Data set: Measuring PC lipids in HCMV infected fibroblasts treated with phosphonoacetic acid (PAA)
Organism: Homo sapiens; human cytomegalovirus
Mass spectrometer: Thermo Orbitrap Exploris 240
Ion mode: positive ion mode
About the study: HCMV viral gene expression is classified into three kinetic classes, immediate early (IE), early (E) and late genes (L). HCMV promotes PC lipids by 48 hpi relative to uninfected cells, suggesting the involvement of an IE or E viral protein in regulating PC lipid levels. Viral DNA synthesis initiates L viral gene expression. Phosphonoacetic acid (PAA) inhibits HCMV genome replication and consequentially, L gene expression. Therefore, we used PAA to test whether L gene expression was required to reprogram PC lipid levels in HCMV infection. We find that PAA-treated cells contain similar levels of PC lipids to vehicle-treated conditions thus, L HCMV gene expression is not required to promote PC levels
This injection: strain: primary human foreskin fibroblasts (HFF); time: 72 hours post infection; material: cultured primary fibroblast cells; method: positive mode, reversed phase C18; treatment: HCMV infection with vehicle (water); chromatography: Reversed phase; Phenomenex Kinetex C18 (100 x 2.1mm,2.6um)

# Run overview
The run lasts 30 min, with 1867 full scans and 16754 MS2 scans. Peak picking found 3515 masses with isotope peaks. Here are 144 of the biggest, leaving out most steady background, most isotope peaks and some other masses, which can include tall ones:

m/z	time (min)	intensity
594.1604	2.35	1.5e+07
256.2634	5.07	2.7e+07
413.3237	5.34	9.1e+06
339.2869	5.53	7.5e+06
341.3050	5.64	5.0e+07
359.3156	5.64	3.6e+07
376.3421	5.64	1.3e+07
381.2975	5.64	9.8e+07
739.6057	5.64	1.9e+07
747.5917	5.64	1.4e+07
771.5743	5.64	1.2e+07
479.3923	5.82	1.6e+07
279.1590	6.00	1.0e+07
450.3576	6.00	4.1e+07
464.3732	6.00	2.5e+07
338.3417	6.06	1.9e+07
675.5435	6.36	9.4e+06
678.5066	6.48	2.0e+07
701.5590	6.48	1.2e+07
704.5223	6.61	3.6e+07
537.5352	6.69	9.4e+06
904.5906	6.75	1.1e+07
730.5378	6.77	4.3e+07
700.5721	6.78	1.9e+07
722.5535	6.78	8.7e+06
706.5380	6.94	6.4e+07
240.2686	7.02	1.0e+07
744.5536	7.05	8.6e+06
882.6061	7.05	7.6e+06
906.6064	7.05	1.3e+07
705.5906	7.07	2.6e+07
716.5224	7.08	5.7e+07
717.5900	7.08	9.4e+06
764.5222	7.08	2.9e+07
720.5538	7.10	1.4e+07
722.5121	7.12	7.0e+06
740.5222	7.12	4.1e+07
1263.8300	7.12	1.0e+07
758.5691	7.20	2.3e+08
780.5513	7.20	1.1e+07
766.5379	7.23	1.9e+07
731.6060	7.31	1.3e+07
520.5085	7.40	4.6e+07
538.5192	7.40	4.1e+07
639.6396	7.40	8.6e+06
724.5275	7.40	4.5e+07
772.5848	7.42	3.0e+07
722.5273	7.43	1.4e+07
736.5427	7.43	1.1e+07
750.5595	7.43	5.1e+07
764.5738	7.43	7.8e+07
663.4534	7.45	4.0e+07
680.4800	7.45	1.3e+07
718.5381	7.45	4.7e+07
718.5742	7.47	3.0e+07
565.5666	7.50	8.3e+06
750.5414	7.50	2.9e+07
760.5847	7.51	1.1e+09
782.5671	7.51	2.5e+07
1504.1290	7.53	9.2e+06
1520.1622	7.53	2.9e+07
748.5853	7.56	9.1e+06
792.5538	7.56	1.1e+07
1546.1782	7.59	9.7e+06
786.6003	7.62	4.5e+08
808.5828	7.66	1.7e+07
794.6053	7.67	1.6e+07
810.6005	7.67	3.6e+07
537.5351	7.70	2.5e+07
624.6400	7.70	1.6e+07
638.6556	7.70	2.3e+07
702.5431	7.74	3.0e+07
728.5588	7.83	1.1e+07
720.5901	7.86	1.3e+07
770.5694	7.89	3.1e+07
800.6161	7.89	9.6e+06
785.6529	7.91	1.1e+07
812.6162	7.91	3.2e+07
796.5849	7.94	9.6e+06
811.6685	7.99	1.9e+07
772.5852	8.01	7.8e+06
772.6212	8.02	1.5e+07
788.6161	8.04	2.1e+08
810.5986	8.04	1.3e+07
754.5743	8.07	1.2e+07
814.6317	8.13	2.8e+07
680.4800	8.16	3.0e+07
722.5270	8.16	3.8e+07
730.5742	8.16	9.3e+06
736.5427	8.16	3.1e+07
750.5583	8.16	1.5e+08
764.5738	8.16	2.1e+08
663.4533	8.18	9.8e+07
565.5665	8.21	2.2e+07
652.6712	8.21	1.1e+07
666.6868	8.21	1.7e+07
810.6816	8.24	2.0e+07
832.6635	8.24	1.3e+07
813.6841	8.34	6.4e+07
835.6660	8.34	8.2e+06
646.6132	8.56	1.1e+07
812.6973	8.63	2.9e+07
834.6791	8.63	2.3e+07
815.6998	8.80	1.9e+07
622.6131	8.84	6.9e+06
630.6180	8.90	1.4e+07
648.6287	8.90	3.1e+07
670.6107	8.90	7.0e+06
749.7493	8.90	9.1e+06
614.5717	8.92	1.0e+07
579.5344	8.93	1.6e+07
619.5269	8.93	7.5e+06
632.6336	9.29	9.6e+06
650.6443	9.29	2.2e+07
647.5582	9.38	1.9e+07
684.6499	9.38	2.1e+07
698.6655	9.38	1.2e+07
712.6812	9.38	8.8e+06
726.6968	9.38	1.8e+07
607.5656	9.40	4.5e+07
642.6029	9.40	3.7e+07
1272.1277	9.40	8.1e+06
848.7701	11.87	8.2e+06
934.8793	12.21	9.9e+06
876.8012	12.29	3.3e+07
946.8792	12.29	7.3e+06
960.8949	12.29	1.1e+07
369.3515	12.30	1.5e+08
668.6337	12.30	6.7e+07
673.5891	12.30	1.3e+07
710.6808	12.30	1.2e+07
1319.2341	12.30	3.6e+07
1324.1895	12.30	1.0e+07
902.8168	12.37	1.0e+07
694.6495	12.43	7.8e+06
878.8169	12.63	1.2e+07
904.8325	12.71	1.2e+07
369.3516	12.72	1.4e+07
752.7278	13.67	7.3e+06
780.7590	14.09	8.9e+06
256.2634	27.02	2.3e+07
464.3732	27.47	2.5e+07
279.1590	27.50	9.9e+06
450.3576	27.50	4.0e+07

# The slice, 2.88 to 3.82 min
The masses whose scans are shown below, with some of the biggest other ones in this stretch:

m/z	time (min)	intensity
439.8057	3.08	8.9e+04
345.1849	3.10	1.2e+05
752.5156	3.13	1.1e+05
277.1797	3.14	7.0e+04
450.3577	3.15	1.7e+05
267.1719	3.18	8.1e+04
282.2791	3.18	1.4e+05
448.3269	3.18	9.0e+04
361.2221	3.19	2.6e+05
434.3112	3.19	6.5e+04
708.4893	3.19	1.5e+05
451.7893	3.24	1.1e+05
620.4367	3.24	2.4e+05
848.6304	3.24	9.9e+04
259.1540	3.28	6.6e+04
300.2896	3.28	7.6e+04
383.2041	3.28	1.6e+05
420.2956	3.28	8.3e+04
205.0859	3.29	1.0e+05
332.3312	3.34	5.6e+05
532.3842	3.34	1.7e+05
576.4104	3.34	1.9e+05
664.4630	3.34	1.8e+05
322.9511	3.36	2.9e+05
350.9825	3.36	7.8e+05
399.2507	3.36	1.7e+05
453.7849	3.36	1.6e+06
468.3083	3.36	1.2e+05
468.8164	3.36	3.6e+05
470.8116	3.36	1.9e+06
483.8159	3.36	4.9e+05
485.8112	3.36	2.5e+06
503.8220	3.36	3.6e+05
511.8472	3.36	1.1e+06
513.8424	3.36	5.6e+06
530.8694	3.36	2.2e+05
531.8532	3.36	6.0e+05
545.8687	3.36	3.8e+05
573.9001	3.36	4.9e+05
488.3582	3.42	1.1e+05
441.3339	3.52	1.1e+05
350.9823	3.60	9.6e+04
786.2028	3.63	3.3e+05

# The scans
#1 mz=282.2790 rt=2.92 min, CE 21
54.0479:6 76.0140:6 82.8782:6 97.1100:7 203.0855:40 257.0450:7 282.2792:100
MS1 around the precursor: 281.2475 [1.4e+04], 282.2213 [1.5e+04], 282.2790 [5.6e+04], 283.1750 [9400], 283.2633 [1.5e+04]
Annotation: Tentative composition C18H36NO+.

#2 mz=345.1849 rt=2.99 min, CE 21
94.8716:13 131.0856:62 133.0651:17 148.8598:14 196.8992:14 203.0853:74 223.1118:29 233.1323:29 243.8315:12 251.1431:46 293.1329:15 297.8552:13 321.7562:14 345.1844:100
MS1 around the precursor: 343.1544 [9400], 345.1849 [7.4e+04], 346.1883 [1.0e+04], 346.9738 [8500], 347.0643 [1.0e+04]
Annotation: Tentative composition C24H25O2+.

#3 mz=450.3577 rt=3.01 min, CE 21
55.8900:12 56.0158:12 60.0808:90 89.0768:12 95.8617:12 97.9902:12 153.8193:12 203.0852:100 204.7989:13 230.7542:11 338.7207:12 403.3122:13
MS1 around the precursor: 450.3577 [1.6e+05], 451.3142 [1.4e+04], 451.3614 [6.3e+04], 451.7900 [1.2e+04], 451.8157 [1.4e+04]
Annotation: Tentative composition C27H48NO4+. A better scan would help confirm this.

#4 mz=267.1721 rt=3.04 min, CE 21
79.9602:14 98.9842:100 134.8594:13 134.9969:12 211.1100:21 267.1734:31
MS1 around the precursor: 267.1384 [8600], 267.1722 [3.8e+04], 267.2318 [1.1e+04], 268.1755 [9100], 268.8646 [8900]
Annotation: Precursor loses C4H8 to 211.1100. [M+H]+ of C12H27O4P; a weak lead is Tributyl phosphate, CCCCOP(=O)(OCCCC)OCCCC or something close to it. Likely class: Organic phosphoric acids and derivatives.
Chance of each structure for C12H27O4P [M+H]+:
Tributyl phosphate, CCCCOP(=O)(OCCCC)OCCCC 0.41
other 0.59

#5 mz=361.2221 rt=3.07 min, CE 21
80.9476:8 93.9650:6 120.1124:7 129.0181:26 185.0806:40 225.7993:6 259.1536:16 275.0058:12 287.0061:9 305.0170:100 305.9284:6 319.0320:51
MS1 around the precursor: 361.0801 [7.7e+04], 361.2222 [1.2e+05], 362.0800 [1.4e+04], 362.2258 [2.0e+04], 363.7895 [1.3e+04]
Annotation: Composition C18H33O7+; not identified further. Much of the strong signal is not assigned to this ion.

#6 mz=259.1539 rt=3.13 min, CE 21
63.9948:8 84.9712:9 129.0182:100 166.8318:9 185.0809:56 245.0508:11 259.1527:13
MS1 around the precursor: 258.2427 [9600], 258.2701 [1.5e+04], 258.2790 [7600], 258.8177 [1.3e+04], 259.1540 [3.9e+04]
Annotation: Composition C13H23O5+; not identified further. Possibly formed in the source.

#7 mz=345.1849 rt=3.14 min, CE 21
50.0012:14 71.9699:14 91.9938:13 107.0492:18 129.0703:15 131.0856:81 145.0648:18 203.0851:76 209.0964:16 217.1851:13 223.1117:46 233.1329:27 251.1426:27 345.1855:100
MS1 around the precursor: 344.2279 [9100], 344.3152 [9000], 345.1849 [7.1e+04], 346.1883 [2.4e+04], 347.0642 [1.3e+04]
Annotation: Tentative composition C24H25O2+.

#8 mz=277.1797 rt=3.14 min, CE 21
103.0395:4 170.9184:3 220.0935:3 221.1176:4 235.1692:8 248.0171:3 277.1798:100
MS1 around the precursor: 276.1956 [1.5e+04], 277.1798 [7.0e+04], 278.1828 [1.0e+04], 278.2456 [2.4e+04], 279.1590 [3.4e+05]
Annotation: Composition C17H25O3+; not identified further.

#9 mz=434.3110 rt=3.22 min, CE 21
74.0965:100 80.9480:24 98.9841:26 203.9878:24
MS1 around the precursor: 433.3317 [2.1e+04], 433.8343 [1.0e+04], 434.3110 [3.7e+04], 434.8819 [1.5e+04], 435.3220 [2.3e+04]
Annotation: Tentative composition C22H44NO7+.
Chance of each structure for C22H40O7 [M+NH4]+:
Agaric Acid, CCCCCCCCCCCCCCCCC(C(=O)O)C(O)(CC(=O)O)C(=O)O 0.11
other 0.89

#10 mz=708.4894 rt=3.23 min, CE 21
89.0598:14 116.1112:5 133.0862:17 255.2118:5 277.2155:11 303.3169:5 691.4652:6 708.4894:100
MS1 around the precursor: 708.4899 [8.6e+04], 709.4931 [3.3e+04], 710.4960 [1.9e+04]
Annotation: C36H70NO12+; most likely C36H66O12 as [M+NH4]+. No structure assigned.
Chance of each structure for C36H66O12 [M+NH4]+:
CCCCCCCCc1ccc(OCCOCCOCCOCCOCCOCCOCCOCCOCCOCCOCCO)cc1 0.42
Octoxynol-11, CC(C)(C)CC(C)(C)c1ccc(OCCOCCOCCOCCOCCOCCOCCOCCOCCOCCOCCO)cc1 0.36
other 0.22

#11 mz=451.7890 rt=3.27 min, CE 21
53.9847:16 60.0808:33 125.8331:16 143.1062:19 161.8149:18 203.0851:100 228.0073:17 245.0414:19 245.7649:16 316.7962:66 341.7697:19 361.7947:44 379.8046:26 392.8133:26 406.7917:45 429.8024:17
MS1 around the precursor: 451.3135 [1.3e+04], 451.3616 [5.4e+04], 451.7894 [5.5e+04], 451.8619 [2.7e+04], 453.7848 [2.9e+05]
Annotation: Reads as inorganic or metal-containing ion. The spectrum may be mixed.

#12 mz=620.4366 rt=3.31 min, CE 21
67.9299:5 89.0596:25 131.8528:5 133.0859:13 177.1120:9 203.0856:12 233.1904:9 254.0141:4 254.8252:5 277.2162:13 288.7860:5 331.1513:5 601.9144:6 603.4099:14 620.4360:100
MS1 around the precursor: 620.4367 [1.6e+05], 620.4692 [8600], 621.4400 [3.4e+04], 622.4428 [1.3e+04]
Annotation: Tentative composition C32H62NO10+.
Chance of each structure for C32H58O10 [M+NH4]+:
CCCCCCCCc1ccc(OCCOCCOCCOCCOCCOCCOCCOCCOCCO)cc1 0.12
other 0.88

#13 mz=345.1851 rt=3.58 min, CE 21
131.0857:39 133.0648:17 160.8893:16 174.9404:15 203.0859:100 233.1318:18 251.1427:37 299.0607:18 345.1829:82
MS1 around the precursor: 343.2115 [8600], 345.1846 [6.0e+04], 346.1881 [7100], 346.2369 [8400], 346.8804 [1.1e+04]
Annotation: Tentative composition C24H25O2+.

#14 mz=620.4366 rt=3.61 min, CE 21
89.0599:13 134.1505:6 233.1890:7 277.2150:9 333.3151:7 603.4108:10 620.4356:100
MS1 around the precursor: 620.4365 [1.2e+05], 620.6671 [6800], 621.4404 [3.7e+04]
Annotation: Precursor loses NH3 to 603.4108. Tentative composition C32H62NO10+.
Chance of each structure for C32H58O10 [M+NH4]+:
CCCCCCCCc1ccc(OCCOCCOCCOCCOCCOCCOCCOCCOCCO)cc1 0.24
other 0.76

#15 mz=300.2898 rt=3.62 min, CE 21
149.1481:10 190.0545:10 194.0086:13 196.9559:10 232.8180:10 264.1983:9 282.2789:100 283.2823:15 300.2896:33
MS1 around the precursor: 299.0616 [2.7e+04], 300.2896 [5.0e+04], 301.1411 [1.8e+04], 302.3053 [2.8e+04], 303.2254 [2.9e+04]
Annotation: Precursor loses H2O to 282.2789. Tentatively the lipid SPB 18:1;O2 (C18H37NO2, [M+H]+).

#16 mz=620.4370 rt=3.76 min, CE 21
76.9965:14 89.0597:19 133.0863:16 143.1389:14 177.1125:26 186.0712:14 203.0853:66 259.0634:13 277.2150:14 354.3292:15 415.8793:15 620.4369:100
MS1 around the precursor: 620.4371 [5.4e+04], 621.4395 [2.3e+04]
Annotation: Tentative composition C32H62NO10+. A better scan would help confirm this.
Chance of each structure for C32H58O10 [M+NH4]+:
CCCCCCCCc1ccc(OCCOCCOCCOCCOCCOCCOCCOCCOCCO)cc1 0.26
other 0.74

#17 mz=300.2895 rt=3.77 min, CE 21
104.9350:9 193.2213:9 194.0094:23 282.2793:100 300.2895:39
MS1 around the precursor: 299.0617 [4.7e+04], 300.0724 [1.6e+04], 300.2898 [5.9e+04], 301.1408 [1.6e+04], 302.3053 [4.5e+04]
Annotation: Precursor loses H2O to 282.2793. C18H38NO2+; most likely C18H37NO2 as [M+H]+. No structure assigned.

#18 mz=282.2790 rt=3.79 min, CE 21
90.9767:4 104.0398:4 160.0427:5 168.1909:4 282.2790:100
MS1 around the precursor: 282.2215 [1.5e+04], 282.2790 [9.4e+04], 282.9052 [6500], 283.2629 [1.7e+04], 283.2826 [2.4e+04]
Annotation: Tentative composition C18H36NO+.

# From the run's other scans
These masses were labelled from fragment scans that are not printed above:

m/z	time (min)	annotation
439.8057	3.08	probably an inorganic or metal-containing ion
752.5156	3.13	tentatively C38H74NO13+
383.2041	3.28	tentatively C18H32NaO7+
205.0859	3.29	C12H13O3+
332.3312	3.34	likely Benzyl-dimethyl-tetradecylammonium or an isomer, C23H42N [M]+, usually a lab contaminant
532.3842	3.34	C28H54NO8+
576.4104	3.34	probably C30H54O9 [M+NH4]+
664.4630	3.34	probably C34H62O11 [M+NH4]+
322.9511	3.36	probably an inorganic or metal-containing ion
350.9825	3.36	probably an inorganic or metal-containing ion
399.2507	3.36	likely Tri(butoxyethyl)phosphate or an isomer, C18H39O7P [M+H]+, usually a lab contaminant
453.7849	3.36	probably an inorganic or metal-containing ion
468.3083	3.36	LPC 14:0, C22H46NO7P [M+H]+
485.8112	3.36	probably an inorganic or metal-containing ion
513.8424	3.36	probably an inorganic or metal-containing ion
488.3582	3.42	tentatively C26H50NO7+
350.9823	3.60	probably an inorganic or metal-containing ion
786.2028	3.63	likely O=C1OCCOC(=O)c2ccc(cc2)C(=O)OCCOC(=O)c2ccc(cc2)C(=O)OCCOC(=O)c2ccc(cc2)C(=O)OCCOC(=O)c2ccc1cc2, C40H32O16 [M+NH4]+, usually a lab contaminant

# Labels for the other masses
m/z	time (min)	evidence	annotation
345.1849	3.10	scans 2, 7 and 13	tentatively C24H25O2+
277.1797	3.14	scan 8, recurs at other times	C17H25O3+ (perhaps background, or a peak's tail)
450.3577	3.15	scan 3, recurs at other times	tentatively C27H48NO4+ (perhaps background, or a peak's tail)
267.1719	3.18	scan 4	tentatively Tributyl phosphate or an isomer, C12H27O4P [M+H]+, usually a lab contaminant
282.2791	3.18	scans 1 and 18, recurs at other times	tentatively C18H36NO+ (perhaps background, or a peak's tail)
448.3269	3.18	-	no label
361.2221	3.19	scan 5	probably C18H33O7+ (the spectrum may be mixed)
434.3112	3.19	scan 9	tentatively C22H44NO7+
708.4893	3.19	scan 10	probably C36H66O12 [M+NH4]+
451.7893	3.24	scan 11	probably an inorganic or metal-containing ion
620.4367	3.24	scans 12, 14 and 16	tentatively C32H62NO10+
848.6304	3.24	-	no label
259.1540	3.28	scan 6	probably C13H23O5+
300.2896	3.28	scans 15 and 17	tentatively SPB 18:1;O2, C18H37NO2 [M+H]+
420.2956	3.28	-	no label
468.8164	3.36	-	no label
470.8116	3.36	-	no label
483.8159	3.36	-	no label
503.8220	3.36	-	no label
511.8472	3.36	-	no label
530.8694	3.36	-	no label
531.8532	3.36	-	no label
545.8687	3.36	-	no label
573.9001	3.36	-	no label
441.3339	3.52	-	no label